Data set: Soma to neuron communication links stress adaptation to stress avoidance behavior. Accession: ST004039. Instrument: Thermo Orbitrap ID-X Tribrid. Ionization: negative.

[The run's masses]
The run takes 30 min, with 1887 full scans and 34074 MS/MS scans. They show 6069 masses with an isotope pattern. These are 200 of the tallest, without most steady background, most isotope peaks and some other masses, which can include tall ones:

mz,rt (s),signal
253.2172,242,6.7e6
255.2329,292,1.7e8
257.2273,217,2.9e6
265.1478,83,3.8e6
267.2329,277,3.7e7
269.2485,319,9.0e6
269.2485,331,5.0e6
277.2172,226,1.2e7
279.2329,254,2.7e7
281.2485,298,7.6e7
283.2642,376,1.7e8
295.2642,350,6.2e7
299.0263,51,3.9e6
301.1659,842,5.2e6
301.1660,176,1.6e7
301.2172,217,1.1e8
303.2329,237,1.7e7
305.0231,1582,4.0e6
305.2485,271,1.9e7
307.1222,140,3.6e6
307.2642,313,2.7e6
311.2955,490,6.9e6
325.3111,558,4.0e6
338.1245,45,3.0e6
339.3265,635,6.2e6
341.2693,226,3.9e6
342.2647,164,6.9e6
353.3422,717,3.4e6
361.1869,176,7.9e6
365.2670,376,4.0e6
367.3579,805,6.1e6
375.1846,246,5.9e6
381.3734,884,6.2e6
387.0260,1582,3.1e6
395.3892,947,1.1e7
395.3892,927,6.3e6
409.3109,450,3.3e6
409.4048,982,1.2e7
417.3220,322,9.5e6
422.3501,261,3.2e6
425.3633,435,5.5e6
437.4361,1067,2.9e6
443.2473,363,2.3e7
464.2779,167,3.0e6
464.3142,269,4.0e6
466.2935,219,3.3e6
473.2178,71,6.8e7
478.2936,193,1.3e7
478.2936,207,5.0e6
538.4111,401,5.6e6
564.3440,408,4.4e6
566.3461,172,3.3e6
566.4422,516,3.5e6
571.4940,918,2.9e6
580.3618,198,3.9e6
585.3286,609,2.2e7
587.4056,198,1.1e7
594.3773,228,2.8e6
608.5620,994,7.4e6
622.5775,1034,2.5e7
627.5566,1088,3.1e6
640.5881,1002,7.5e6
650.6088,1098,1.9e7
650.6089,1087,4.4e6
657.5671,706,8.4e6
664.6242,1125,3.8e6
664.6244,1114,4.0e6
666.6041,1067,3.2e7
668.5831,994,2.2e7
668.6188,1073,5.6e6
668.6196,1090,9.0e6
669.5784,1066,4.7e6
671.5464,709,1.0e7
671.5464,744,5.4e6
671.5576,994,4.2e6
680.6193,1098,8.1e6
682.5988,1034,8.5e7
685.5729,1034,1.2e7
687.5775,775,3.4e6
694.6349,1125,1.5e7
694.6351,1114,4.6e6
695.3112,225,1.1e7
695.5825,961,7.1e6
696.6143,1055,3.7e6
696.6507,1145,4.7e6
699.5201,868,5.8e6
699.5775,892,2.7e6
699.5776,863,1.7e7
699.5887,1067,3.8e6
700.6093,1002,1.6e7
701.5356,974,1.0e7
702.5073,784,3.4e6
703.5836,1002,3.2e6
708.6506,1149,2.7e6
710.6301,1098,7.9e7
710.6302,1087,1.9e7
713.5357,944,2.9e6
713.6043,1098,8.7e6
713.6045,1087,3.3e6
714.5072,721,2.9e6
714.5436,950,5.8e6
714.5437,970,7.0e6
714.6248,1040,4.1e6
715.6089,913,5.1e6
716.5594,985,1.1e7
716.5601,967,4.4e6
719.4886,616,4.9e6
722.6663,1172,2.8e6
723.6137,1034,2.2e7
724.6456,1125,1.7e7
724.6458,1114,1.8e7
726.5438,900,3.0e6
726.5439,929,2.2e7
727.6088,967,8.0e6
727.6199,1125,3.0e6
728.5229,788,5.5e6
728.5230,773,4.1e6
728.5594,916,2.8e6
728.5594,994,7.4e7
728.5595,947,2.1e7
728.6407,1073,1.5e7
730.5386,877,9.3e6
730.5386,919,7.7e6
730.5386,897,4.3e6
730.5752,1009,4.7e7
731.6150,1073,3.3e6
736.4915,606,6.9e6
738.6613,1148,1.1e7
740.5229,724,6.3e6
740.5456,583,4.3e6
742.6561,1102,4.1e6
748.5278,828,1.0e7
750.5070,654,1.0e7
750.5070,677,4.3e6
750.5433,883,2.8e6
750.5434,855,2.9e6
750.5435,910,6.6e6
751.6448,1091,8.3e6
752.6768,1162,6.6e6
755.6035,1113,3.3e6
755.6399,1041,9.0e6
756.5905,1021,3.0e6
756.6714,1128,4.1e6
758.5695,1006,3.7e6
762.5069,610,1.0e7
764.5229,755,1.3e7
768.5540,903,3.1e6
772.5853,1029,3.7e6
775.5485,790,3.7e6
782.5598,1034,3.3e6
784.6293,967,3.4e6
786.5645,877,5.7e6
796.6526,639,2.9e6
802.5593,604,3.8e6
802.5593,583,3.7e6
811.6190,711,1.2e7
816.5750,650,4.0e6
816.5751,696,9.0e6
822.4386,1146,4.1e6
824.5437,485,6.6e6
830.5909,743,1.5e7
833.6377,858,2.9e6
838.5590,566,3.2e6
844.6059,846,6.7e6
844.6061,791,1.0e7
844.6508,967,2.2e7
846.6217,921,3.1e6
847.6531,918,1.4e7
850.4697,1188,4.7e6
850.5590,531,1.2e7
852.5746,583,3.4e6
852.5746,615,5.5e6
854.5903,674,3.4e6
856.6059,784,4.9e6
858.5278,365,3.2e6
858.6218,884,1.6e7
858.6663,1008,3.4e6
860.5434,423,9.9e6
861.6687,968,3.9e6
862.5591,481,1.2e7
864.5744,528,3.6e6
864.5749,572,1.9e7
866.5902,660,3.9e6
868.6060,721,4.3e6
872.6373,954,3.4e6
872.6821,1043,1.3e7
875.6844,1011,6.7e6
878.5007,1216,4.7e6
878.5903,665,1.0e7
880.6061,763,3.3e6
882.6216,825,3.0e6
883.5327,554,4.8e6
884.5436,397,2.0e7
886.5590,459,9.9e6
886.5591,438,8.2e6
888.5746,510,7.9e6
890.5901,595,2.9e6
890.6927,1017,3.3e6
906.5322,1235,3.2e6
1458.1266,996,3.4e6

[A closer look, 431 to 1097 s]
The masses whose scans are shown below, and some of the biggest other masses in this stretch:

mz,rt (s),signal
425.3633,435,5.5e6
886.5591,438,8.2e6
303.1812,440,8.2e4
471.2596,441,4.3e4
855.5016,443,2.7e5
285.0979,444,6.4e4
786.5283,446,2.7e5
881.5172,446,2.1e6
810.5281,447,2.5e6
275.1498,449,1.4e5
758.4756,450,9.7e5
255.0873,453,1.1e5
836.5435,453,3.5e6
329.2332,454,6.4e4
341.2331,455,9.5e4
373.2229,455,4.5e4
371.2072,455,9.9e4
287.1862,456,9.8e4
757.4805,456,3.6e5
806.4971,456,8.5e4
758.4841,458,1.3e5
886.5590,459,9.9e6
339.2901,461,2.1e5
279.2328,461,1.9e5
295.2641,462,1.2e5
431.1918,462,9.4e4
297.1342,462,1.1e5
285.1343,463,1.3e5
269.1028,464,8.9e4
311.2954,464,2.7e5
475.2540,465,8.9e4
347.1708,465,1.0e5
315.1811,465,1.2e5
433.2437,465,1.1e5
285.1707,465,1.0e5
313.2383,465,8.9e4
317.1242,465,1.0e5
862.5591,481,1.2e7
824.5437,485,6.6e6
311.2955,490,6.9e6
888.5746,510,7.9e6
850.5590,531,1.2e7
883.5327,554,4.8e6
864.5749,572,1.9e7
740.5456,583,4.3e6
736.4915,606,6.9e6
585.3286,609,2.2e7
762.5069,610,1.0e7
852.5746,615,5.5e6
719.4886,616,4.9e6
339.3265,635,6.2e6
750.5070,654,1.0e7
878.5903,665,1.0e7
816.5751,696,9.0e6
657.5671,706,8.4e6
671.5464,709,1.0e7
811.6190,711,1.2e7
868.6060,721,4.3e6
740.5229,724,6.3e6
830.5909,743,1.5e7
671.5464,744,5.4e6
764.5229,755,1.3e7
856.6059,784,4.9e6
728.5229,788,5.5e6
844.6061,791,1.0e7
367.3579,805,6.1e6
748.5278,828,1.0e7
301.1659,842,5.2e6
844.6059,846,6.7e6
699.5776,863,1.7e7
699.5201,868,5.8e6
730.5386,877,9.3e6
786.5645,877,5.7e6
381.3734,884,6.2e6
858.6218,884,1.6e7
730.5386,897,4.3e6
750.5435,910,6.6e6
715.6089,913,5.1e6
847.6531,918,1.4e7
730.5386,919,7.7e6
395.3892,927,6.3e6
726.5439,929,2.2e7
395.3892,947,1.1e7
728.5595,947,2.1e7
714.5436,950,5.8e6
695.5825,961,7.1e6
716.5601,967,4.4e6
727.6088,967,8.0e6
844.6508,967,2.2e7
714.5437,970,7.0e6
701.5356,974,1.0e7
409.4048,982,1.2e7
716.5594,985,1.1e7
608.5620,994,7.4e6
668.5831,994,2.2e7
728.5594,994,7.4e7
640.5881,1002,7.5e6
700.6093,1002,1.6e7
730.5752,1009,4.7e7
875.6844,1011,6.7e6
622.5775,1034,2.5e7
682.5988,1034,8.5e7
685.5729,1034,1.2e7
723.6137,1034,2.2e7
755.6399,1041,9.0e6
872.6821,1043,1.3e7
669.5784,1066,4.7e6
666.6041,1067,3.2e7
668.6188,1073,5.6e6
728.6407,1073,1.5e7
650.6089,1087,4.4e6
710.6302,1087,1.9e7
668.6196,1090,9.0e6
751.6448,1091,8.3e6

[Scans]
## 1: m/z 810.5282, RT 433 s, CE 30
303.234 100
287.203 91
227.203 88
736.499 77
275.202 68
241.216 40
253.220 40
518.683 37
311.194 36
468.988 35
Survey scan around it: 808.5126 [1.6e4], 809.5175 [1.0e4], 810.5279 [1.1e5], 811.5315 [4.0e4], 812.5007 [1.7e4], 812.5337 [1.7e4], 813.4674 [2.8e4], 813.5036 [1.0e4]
The ion is C44H77NO10P-. A better scan would help confirm this.

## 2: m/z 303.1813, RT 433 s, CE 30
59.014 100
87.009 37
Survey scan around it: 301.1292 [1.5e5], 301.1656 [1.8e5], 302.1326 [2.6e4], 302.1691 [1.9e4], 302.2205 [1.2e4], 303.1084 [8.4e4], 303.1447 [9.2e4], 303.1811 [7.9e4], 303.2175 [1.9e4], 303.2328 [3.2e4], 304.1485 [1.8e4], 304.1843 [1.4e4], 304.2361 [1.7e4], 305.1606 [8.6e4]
Best ion formula, uncertain: C15H27O6-. Estimated probability 0.60. The spectrum may be mixed.
Fragment ions: 87.009: C3H3O3-; 59.014: C2H3O2-

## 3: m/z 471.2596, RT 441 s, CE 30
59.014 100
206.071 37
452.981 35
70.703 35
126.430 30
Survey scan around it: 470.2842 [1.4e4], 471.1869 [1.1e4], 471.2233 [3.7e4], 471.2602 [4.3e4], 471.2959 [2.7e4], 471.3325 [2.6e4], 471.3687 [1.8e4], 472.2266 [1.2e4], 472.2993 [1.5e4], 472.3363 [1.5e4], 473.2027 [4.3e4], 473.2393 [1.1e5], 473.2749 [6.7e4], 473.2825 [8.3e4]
Best ion formula, uncertain: C24H39O9-. This ion alone may not settle the call. Some main peaks are unassigned, so the spectrum may be mixed. The spectrum may be mixed.

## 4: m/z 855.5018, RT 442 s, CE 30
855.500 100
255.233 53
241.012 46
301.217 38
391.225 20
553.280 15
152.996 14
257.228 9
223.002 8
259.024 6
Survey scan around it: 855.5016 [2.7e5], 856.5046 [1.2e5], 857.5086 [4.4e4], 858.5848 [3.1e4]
Level 3: PI 16:0_20:5 | C45H77O13P | [M-H]-.
Fragment ions: 855.500: precursor; 553.280: C25H46O11P-; 391.225: C19H36O6P-; 301.217: C20H29O2-; 259.024: C13H7O6-; 257.228: C19H29-; 255.233: C16H31O2-; 241.012: C6H10O8P-; 223.002: C6H8O7P-; 152.996: C3H6O5P-

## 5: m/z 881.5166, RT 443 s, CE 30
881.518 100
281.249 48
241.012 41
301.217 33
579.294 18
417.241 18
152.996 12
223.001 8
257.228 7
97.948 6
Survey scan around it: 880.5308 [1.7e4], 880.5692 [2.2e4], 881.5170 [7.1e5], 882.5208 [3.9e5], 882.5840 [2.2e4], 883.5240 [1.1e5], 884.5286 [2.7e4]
The fragments point to phosphatidylinositol: PI 18:1_20:5, C47H79O13P, [M-H]-. Chain lengths come from the fragments; sn-positions and double-bond positions are open.
Fragment ions: 881.518: precursor; 579.294: C27H48O11P-; 417.241: C21H38O6P-; 301.217: C20H29O2-; 281.249: C18H33O2-; 257.228: C19H29-; 241.012: C6H10O8P-; 223.001: C6H8O7P-; 152.996: C3H6O5P-

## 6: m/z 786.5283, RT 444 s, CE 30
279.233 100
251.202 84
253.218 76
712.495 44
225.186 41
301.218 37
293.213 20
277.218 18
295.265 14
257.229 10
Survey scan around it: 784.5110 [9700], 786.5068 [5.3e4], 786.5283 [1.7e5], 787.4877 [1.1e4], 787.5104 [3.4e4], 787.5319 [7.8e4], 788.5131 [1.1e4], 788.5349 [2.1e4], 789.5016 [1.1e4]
phosphatidylcholine; PC 32:3; C40H74NO8P; [M+CH3COO]-.
Fragment ions: 301.218: C20H29O2-; 295.265: C19H35O2-; 293.213: C18H29O3-; 279.233: C18H31O2-; 277.218: C18H29O2-; 253.218: C16H29O2-; 251.202: C16H27O2-; 225.186: C14H25O2-

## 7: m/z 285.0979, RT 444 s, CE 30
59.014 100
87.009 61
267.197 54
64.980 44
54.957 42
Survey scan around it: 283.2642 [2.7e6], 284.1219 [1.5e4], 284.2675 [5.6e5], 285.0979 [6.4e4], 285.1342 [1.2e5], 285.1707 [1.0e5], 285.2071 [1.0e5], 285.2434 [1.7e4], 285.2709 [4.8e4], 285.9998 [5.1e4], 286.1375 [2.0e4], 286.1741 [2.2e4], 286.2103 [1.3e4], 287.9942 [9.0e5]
Best ion formula, uncertain: C13H17O7-. Estimated probability 0.90. The spectrum may be mixed.
Fragment ions: 87.009: C3H3O3-; 59.014: C2H3O2-

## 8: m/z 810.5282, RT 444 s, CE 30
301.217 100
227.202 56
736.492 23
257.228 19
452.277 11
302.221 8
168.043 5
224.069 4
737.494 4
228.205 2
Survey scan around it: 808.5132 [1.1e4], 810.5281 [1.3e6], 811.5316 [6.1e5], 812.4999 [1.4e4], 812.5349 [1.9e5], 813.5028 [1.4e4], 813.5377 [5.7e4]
The fragments point to phosphatidylcholine: PC 14:0_20:5, C42H74NO8P, [M+CH3COO]-. Double-bond positions are not determined.
Fragment ions: 736.492: C41H71NO8P- loss of C3H6O2; 301.217: C20H29O2-; 257.228: C19H29-; 227.202: C14H27O2-; 168.043: C4H11NO4P-

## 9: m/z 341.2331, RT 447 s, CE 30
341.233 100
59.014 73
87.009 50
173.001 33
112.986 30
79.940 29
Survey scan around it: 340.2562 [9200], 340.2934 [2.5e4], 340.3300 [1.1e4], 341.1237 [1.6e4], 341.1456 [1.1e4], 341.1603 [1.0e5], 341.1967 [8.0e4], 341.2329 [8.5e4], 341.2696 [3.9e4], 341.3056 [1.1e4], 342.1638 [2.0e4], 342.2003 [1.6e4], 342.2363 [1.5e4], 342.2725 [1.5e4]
The ion is C19H33O5-. Estimated probability 0.91.
Fragment ions: 341.233: precursor; 87.009: C3H3O3-; 59.014: C2H3O2-

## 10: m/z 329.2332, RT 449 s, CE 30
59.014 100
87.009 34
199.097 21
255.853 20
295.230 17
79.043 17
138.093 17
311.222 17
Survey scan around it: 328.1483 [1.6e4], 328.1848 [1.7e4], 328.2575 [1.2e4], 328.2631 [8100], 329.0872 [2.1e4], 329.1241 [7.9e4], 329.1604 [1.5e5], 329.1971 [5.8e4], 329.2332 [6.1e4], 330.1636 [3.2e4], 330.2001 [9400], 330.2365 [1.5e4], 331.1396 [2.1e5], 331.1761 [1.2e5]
The ion is C18H33O5-. Estimated probability 0.97.
Fragment ions: 311.222: C18H31O4- loss of H2O; 199.097: C10H15O4-; 87.009: C3H3O3-; 59.014: C2H3O2-

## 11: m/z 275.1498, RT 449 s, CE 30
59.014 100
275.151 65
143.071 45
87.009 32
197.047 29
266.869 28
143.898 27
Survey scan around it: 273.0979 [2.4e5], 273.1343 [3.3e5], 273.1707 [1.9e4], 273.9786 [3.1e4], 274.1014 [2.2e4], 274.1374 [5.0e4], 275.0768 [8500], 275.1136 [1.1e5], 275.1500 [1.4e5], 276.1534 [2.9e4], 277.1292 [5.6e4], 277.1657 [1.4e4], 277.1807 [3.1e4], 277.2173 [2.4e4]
The ion is C13H23O6-. Estimated probability 0.98.
Fragment ions: 275.151: precursor; 143.071: C7H11O3-; 87.009: C3H3O3-; 59.014: C2H3O2-

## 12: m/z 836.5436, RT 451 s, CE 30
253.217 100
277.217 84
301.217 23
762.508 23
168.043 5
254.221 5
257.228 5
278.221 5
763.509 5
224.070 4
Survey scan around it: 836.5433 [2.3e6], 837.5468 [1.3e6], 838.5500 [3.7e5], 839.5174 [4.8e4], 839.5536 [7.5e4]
Fragments are those of a phosphatidylcholine. Mass fits PC 18:3_18:3, C44H76NO8P, as [M+CH3COO]-. Chain lengths come from the fragments; sn-positions and double-bond positions are open.
Fragment ions: 762.508: C43H73NO8P- loss of C3H6O2; 301.217: C20H29O2-; 277.217: C18H29O2-; 257.228: C19H29-; 253.217: C16H29O2-; 224.070: C7H15NO5P-; 168.043: C4H11NO4P-

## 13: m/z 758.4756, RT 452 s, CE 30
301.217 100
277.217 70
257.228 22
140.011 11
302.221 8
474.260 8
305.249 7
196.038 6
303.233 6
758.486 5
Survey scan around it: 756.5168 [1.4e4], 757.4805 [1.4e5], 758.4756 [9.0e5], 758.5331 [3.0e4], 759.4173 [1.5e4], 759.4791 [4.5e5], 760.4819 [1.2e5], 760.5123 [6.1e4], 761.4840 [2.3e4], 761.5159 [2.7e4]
PE 18:3_20:5, C43H70NO8P, [M-H]-; phosphatidylethanolamine by its class-specific fragments.
Fragment ions: 305.249: C20H33O2-; 303.233: C20H31O2-; 301.217: C20H29O2-; 277.217: C18H29O2-; 257.228: C19H29-; 196.038: C5H11NO5P-; 140.011: C2H7NO4P-

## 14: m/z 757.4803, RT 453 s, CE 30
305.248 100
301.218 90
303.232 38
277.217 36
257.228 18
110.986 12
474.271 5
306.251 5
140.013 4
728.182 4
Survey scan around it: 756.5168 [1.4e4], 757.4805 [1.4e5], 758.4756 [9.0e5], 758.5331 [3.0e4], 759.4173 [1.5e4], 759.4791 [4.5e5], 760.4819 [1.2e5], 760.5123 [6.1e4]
Likely formula C44H71O8P ([M-H]-, ion C44H70O8P-). Estimated probability 0.99. Class: Glycerophospholipids.
Fragment ions: 305.248: C20H33O2-; 301.218: C20H29O2-; 277.217: C18H29O2-; 257.228: C19H29-; 110.986: CH4O4P-
Ranked candidates for C44H71O8P [M-H]-: CCC=CCC=CCC=CCC=CCC=CCCCC(=O)OC(COC(=O)CCCC=CCC=CCC=CCCCCCCCC)COP(=O)(O)OC (in silico): 14%; other: 86%

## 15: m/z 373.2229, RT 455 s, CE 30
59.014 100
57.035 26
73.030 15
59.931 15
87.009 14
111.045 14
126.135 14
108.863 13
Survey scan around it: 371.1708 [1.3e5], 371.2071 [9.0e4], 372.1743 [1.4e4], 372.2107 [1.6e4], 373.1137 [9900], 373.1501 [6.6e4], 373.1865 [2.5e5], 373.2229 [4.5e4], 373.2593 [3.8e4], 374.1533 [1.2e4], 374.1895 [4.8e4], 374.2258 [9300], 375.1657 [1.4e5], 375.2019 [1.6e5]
The ion is C19H33O7-. Estimated probability 0.97.
Fragment ions: 111.045: C6H7O2-; 87.009: C3H3O3-; 73.030: C3H5O2-; 59.014: C2H3O2-; 57.035: C3H5O-

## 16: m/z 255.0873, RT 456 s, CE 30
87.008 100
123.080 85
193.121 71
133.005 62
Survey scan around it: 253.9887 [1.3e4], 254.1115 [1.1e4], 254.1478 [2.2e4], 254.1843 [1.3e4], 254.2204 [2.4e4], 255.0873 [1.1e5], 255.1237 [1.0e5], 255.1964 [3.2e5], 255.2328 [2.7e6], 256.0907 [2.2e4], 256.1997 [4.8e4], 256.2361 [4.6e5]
Best ion formula, uncertain: C12H15O6-. The spectrum may be mixed.

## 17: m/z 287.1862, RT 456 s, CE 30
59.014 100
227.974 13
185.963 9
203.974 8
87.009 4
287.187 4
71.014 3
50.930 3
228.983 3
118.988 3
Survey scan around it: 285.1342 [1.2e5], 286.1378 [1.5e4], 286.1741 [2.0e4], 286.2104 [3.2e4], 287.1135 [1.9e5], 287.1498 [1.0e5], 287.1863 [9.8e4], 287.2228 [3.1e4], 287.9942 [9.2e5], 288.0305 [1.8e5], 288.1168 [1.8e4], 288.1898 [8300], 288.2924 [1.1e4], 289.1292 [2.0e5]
The ion is C15H27O5-. This ion alone may not settle the call. Estimated probability 0.96.
Fragment ions: 287.187: precursor; 87.009: C3H3O3-; 59.014: C2H3O2-

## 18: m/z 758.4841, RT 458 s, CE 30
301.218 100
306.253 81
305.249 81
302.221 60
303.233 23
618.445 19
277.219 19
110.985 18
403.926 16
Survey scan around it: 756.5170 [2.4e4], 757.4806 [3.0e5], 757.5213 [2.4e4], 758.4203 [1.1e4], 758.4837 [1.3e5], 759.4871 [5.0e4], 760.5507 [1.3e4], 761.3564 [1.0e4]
Best ion formula, uncertain: C44H70O8P-. The selected precursor is its M+1 isotope peak.

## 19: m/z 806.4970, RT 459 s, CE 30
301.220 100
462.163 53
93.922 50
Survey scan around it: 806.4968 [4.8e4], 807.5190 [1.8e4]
Best ion formula, uncertain: C44H73NO10P-. This ion alone may not settle the call.

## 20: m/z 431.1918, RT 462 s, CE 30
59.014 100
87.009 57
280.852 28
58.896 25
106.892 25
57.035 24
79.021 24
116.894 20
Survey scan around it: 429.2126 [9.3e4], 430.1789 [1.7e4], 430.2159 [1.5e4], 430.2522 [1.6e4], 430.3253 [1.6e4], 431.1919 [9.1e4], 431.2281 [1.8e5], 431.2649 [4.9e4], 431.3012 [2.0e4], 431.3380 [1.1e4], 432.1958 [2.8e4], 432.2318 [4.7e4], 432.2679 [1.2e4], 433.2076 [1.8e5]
Best ion formula, uncertain: C20H31O10-. Estimated probability 0.80. The spectrum may be mixed.
Fragment ions: 87.009: C3H3O3-; 59.014: C2H3O2-; 57.035: C3H5O-

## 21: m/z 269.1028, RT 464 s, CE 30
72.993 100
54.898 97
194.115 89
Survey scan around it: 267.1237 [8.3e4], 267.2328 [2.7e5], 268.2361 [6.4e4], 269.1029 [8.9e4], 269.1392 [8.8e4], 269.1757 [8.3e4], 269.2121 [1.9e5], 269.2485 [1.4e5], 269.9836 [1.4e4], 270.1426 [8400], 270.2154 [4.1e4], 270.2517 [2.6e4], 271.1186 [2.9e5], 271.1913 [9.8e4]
Best ion formula, uncertain: C13H17O6-. The spectrum may be mixed.

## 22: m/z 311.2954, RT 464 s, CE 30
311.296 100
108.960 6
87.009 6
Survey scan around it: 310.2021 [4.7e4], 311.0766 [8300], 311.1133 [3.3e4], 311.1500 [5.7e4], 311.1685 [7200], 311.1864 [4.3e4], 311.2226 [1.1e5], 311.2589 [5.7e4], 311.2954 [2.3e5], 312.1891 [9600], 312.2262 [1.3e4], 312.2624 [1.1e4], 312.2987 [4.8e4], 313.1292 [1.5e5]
Best ion formula, uncertain: C20H39O2-. A better scan would help confirm this. The spectrum may be mixed.

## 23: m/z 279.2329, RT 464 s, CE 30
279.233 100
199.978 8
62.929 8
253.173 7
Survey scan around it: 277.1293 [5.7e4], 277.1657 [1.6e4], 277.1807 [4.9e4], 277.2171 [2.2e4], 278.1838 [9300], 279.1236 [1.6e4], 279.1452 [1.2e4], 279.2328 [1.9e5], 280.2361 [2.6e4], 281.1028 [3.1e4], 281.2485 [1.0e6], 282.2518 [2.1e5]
The ion is C18H31O2-. May be an in-source fragment.

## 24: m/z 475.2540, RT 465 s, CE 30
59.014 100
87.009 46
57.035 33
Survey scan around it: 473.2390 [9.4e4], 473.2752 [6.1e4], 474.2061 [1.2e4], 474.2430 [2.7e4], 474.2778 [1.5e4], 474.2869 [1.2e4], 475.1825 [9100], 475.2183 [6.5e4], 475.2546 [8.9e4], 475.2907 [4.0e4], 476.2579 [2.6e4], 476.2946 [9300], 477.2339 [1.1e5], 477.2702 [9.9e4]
Best ion formula, uncertain: C23H39O10-. Estimated probability 0.85. The spectrum may be mixed.
Fragment ions: 87.009: C3H3O3-; 59.014: C2H3O2-; 57.035: C3H5O-

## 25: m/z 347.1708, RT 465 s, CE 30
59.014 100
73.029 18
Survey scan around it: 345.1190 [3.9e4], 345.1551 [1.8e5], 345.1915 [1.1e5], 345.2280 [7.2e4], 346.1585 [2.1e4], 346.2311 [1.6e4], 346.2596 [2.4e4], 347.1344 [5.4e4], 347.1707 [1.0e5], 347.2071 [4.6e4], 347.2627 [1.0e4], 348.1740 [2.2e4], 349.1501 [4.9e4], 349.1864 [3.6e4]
The ion is C16H27O8-. This ion alone may not settle the call. Estimated probability 0.98. The spectrum may be mixed.
Fragment ions: 73.029: C3H5O2-; 59.014: C2H3O2-

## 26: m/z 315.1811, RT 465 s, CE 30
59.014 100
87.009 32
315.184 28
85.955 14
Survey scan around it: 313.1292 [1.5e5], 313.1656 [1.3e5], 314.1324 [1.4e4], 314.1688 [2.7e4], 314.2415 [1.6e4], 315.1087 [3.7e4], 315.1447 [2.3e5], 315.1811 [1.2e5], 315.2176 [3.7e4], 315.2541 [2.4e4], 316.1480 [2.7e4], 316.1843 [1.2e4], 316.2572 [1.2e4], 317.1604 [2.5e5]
Best ion formula, uncertain: C16H27O6-. Estimated probability 0.68. The spectrum may be mixed.
Fragment ions: 315.184: precursor; 87.009: C3H3O3-; 59.014: C2H3O2-

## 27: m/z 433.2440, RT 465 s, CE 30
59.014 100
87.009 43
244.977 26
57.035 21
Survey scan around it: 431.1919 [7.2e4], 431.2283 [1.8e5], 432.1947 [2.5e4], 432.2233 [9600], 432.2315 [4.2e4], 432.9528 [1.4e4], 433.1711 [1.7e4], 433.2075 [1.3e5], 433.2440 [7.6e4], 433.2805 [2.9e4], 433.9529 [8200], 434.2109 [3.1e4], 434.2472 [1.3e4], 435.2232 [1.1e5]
Best ion formula, uncertain: C21H37O9-. Estimated probability 0.62. The spectrum may be mixed.
Fragment ions: 87.009: C3H3O3-; 59.014: C2H3O2-; 57.035: C3H5O-

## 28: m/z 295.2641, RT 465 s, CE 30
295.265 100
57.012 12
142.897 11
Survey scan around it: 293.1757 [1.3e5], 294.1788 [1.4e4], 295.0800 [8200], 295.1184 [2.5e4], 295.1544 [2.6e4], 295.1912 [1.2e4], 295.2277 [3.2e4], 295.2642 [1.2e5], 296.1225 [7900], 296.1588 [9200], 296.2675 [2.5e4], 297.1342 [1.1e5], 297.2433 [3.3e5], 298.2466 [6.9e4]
The ion is C19H35O2-. A better scan would help confirm this.

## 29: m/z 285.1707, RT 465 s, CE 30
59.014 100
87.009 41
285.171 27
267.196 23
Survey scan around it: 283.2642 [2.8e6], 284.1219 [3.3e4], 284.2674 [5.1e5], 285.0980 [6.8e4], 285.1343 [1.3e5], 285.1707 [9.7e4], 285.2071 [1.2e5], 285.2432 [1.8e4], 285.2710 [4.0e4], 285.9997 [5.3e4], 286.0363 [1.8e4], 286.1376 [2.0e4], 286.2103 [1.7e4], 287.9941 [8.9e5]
Best ion formula, uncertain: C15H25O5-. Estimated probability 0.62. The spectrum may be mixed.
Fragment ions: 285.171: precursor; 87.009: C3H3O3-; 59.014: C2H3O2-

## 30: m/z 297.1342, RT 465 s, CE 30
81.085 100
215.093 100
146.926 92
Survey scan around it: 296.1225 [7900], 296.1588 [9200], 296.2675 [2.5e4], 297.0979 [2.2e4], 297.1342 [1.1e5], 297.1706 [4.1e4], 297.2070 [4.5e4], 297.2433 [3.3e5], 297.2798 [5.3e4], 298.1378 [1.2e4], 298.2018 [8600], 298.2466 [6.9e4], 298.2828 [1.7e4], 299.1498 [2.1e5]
The ion is C15H21O6-. A better scan would help confirm this. The spectrum may be mixed.

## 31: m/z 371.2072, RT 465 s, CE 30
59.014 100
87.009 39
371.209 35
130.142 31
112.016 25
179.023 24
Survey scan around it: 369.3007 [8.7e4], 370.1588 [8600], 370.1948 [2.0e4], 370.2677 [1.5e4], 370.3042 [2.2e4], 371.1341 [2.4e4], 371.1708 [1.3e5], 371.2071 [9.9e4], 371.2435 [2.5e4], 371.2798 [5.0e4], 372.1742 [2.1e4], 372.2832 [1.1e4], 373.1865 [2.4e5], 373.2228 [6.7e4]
Best ion formula, uncertain: C19H31O7-. Estimated probability 0.88. The spectrum may be mixed.
Fragment ions: 371.209: precursor; 112.016: C5H4O3-•; 87.009: C3H3O3-; 59.014: C2H3O2-

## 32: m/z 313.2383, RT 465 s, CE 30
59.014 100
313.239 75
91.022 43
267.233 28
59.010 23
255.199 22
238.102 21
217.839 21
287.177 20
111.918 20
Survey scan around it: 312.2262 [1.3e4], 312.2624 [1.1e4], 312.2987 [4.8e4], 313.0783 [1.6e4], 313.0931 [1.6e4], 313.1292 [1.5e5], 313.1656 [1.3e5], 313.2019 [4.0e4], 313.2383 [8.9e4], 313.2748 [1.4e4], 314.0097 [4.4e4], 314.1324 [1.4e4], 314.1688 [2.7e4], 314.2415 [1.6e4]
Best ion formula, uncertain: C18H33O4-. The spectrum may be mixed.

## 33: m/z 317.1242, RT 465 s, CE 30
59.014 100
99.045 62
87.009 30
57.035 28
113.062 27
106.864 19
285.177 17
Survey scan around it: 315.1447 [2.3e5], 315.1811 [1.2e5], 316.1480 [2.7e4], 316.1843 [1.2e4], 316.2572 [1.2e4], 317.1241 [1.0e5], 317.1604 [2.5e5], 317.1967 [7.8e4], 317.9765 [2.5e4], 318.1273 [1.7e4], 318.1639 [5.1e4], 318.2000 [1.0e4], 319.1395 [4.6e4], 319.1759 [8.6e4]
Best ion formula, uncertain: C14H21O8-. Estimated probability 0.57. The spectrum may be mixed.
Fragment ions: 113.062: C6H9O2-; 99.045: C5H7O2-; 87.009: C3H3O3-; 59.014: C2H3O2-; 57.035: C3H5O-

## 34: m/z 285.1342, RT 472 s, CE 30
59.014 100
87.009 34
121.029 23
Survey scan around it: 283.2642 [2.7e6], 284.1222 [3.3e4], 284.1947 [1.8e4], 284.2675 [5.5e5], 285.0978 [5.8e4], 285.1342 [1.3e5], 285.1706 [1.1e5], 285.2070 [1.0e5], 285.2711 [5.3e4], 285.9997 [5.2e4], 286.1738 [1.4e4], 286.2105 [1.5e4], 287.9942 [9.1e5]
The ion is C14H21O6-. Estimated probability 0.99.
Fragment ions: 121.029: C7H5O2-; 87.009: C3H3O3-; 59.014: C2H3O2-

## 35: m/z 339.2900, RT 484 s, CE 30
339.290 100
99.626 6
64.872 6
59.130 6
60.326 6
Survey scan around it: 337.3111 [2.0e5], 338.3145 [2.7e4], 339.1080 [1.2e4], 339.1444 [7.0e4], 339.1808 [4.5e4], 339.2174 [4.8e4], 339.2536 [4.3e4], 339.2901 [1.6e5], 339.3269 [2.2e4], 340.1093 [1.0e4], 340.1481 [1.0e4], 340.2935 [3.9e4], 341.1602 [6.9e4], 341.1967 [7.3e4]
Best ion formula, uncertain: C21H39O3-. A better scan would help confirm this. The spectrum may be mixed.

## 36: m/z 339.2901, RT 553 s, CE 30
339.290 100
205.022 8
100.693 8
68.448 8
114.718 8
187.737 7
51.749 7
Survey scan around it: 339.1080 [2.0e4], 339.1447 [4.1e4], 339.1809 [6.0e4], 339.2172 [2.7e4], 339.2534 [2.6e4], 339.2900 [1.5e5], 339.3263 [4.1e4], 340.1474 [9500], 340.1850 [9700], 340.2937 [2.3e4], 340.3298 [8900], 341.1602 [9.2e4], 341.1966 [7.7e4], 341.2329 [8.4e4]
Best ion formula, uncertain: C21H39O3-. A better scan would help confirm this. The spectrum may be mixed.

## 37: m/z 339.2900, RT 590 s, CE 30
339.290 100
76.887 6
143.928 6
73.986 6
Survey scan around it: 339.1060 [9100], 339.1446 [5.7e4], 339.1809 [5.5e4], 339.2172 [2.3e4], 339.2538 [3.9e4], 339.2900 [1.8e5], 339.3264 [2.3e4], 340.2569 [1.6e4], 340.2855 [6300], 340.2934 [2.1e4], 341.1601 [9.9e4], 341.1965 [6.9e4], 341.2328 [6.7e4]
Best ion formula, uncertain: C21H39O3-. The spectrum may be mixed.

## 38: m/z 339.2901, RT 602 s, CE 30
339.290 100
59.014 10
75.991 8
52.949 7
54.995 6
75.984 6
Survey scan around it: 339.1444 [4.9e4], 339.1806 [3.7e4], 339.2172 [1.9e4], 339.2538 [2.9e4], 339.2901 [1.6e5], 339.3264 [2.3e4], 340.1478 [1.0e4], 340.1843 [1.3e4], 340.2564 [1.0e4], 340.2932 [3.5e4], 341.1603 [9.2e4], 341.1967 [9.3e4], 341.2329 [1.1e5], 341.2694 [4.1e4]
Best ion formula, uncertain: C21H39O3-. The spectrum may be mixed.

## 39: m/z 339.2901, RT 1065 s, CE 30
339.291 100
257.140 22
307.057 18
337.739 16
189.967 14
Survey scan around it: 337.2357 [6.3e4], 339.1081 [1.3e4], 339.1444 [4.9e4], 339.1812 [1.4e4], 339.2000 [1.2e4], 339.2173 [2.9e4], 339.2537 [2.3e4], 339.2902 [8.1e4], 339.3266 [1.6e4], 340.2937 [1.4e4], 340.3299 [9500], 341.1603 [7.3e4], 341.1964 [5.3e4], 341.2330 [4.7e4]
Best ion formula, uncertain: C21H39O3-. The spectrum may be mixed.

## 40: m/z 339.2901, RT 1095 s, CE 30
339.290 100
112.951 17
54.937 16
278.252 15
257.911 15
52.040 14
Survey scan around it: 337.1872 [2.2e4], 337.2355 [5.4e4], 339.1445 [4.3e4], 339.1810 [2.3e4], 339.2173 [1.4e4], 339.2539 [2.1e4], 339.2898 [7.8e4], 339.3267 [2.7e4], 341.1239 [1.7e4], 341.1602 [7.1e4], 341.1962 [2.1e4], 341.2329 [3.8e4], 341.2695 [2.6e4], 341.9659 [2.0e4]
Best ion formula, uncertain: C21H39O3-. The spectrum may be mixed.

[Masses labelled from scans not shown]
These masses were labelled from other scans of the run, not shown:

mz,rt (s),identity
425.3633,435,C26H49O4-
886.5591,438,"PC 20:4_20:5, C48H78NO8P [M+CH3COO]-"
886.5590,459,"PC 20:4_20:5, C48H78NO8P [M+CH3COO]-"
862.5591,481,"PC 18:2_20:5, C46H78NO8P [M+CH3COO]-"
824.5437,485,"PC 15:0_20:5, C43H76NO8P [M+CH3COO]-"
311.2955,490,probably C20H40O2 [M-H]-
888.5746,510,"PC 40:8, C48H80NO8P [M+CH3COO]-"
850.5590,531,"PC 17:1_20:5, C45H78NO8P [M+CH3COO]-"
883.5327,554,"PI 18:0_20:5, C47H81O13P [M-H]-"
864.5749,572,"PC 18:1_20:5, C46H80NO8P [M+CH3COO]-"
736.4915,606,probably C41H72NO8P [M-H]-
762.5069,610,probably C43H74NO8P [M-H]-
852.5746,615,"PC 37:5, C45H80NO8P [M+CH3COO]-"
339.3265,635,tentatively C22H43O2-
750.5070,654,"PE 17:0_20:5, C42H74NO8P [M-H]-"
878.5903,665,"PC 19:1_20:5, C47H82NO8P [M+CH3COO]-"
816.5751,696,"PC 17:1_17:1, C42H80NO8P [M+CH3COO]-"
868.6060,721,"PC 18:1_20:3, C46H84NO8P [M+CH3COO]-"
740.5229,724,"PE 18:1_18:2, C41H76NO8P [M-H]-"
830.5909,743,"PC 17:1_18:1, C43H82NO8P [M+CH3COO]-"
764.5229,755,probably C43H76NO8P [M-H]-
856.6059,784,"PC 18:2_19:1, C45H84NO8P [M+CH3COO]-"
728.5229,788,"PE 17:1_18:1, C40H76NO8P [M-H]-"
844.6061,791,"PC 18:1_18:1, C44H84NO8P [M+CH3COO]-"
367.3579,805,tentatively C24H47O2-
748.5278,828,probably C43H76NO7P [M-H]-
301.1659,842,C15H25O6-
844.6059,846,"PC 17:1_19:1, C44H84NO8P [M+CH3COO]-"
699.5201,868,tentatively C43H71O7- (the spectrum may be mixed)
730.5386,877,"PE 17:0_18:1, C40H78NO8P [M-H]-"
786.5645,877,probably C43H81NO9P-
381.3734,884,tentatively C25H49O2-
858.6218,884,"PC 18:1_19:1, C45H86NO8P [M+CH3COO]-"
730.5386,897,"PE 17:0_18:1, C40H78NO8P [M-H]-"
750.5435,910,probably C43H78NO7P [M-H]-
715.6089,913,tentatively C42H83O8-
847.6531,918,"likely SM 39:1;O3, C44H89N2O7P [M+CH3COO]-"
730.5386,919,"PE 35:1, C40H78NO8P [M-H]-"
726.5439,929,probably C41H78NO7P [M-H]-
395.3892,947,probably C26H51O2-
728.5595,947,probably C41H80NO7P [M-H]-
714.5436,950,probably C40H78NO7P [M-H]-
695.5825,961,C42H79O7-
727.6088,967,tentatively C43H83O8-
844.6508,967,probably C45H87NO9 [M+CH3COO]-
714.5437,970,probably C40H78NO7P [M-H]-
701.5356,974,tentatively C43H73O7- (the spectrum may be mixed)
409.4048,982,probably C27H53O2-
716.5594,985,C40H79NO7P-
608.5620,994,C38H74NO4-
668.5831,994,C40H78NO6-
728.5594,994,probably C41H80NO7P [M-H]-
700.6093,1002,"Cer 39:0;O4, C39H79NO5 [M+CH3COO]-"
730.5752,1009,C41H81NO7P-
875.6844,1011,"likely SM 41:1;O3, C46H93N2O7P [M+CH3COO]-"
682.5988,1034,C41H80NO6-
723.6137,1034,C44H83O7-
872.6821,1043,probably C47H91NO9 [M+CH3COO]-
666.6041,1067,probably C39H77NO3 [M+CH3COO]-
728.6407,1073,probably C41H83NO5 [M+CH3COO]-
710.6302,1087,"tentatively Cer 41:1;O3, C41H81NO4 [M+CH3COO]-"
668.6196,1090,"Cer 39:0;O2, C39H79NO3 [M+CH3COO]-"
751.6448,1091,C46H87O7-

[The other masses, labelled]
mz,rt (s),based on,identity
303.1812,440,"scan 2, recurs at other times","tentatively C15H27O6- (the spectrum may be mixed) (perhaps background, or a peak's tail)"
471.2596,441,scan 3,tentatively C24H39O9- (the spectrum may be mixed)
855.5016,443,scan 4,"PI 16:0_20:5, C45H77O13P [M-H]-"
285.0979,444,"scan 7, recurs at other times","tentatively C13H17O7- (the spectrum may be mixed) (perhaps background, or a peak's tail)"
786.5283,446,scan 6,"PC 32:3, C40H74NO8P [M+CH3COO]-"
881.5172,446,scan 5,"PI 18:1_20:5, C47H79O13P [M-H]-"
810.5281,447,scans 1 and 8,"PC 14:0_20:5, C42H74NO8P [M+CH3COO]-"
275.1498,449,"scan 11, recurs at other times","C13H23O6- (perhaps background, or a peak's tail)"
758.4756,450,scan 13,"PE 18:3_20:5, C43H70NO8P [M-H]-"
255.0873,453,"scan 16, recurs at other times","tentatively C12H15O6- (the spectrum may be mixed) (perhaps background, or a peak's tail)"
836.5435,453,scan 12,"PC 18:3_18:3, C44H76NO8P [M+CH3COO]-"
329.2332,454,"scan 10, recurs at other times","C18H33O5- (perhaps background, or a peak's tail)"
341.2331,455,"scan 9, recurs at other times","C19H33O5- (perhaps background, or a peak's tail)"
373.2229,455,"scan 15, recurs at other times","C19H33O7- (perhaps background, or a peak's tail)"
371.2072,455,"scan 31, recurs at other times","tentatively C19H31O7- (the spectrum may be mixed) (perhaps background, or a peak's tail)"
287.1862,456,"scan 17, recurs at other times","probably C15H27O5- (perhaps background, or a peak's tail)"
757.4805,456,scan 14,probably C44H71O8P [M-H]-
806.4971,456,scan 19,tentatively C44H73NO10P-
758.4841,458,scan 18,perhaps an isotope peak of C44H70O8P-
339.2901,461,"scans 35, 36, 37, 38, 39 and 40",tentatively C21H39O3- (the spectrum may be mixed)
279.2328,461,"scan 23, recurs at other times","probably C18H31O2- (perhaps background, or a peak's tail)"
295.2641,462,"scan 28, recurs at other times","probably C19H35O2- (perhaps background, or a peak's tail)"
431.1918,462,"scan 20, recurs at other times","tentatively C20H31O10- (the spectrum may be mixed) (perhaps background, or a peak's tail)"
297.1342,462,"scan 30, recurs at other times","probably C15H21O6- (the spectrum may be mixed) (perhaps background, or a peak's tail)"
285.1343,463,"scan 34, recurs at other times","C14H21O6- (perhaps background, or a peak's tail)"
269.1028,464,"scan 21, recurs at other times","tentatively C13H17O6- (the spectrum may be mixed) (perhaps background, or a peak's tail)"
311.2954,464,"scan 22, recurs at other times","tentatively C20H39O2- (the spectrum may be mixed) (perhaps background, or a peak's tail)"
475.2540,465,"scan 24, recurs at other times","tentatively C23H39O10- (the spectrum may be mixed) (perhaps background, or a peak's tail)"
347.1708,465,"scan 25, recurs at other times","probably C16H27O8- (the spectrum may be mixed) (perhaps background, or a peak's tail)"
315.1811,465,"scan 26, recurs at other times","tentatively C16H27O6- (the spectrum may be mixed) (perhaps background, or a peak's tail)"
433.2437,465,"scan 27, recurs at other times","tentatively C21H37O9- (the spectrum may be mixed) (perhaps background, or a peak's tail)"
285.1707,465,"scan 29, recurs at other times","tentatively C15H25O5- (the spectrum may be mixed) (perhaps background, or a peak's tail)"
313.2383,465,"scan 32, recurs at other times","tentatively C18H33O4- (the spectrum may be mixed) (perhaps background, or a peak's tail)"
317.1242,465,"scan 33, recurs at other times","tentatively C14H21O8- (the spectrum may be mixed) (perhaps background, or a peak's tail)"
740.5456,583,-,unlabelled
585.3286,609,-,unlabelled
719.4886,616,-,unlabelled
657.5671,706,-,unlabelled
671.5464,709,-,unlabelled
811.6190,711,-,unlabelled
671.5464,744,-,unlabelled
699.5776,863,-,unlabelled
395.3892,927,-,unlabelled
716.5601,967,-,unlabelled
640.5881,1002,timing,probably [M-H]- of the molecule that gives 700.6093 (Cer 39:0;O4)
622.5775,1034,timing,probably [M-H]- of the molecule that gives 682.5988 (C39H77NO4)
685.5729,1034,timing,probably [M+NO3]- of the molecule that gives 682.5988 (C39H77NO4)
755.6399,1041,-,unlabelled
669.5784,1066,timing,probably [M+NO3]- of the molecule that gives 666.6041 (C39H77NO3)
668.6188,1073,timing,probably [M-H]- of the molecule that gives 728.6407 (C41H83NO5)
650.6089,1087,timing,probably [M-H]- of the molecule that gives 710.6302 (tentatively Cer 41:1;O3)

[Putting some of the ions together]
- At 1002 s, 2 masses probably come from one molecule, Cer 39:0;O4 (C39H79NO5): 700.6093 [M+CH3COO]- and 640.5881 [M-H]-.
- At 1034 s, 3 masses probably come from one molecule, C39H77NO4: 682.5988 [M+CH3COO]-, 622.5775 [M-H]- and 685.5729 [M+NO3]-.
- At 1067 s, 2 masses probably come from one molecule, C39H77NO3: 666.6041 [M+CH3COO]- and 669.5784 [M+NO3]-.
- At 1073 s, 2 masses probably come from one molecule, C41H83NO5: 728.6407 [M+CH3COO]- and 668.6188 [M-H]-.
- At 1087 s, 2 masses probably come from one molecule, tentatively Cer 41:1;O3 (C41H81NO4): 710.6302 [M+CH3COO]- and 650.6089 [M-H]-.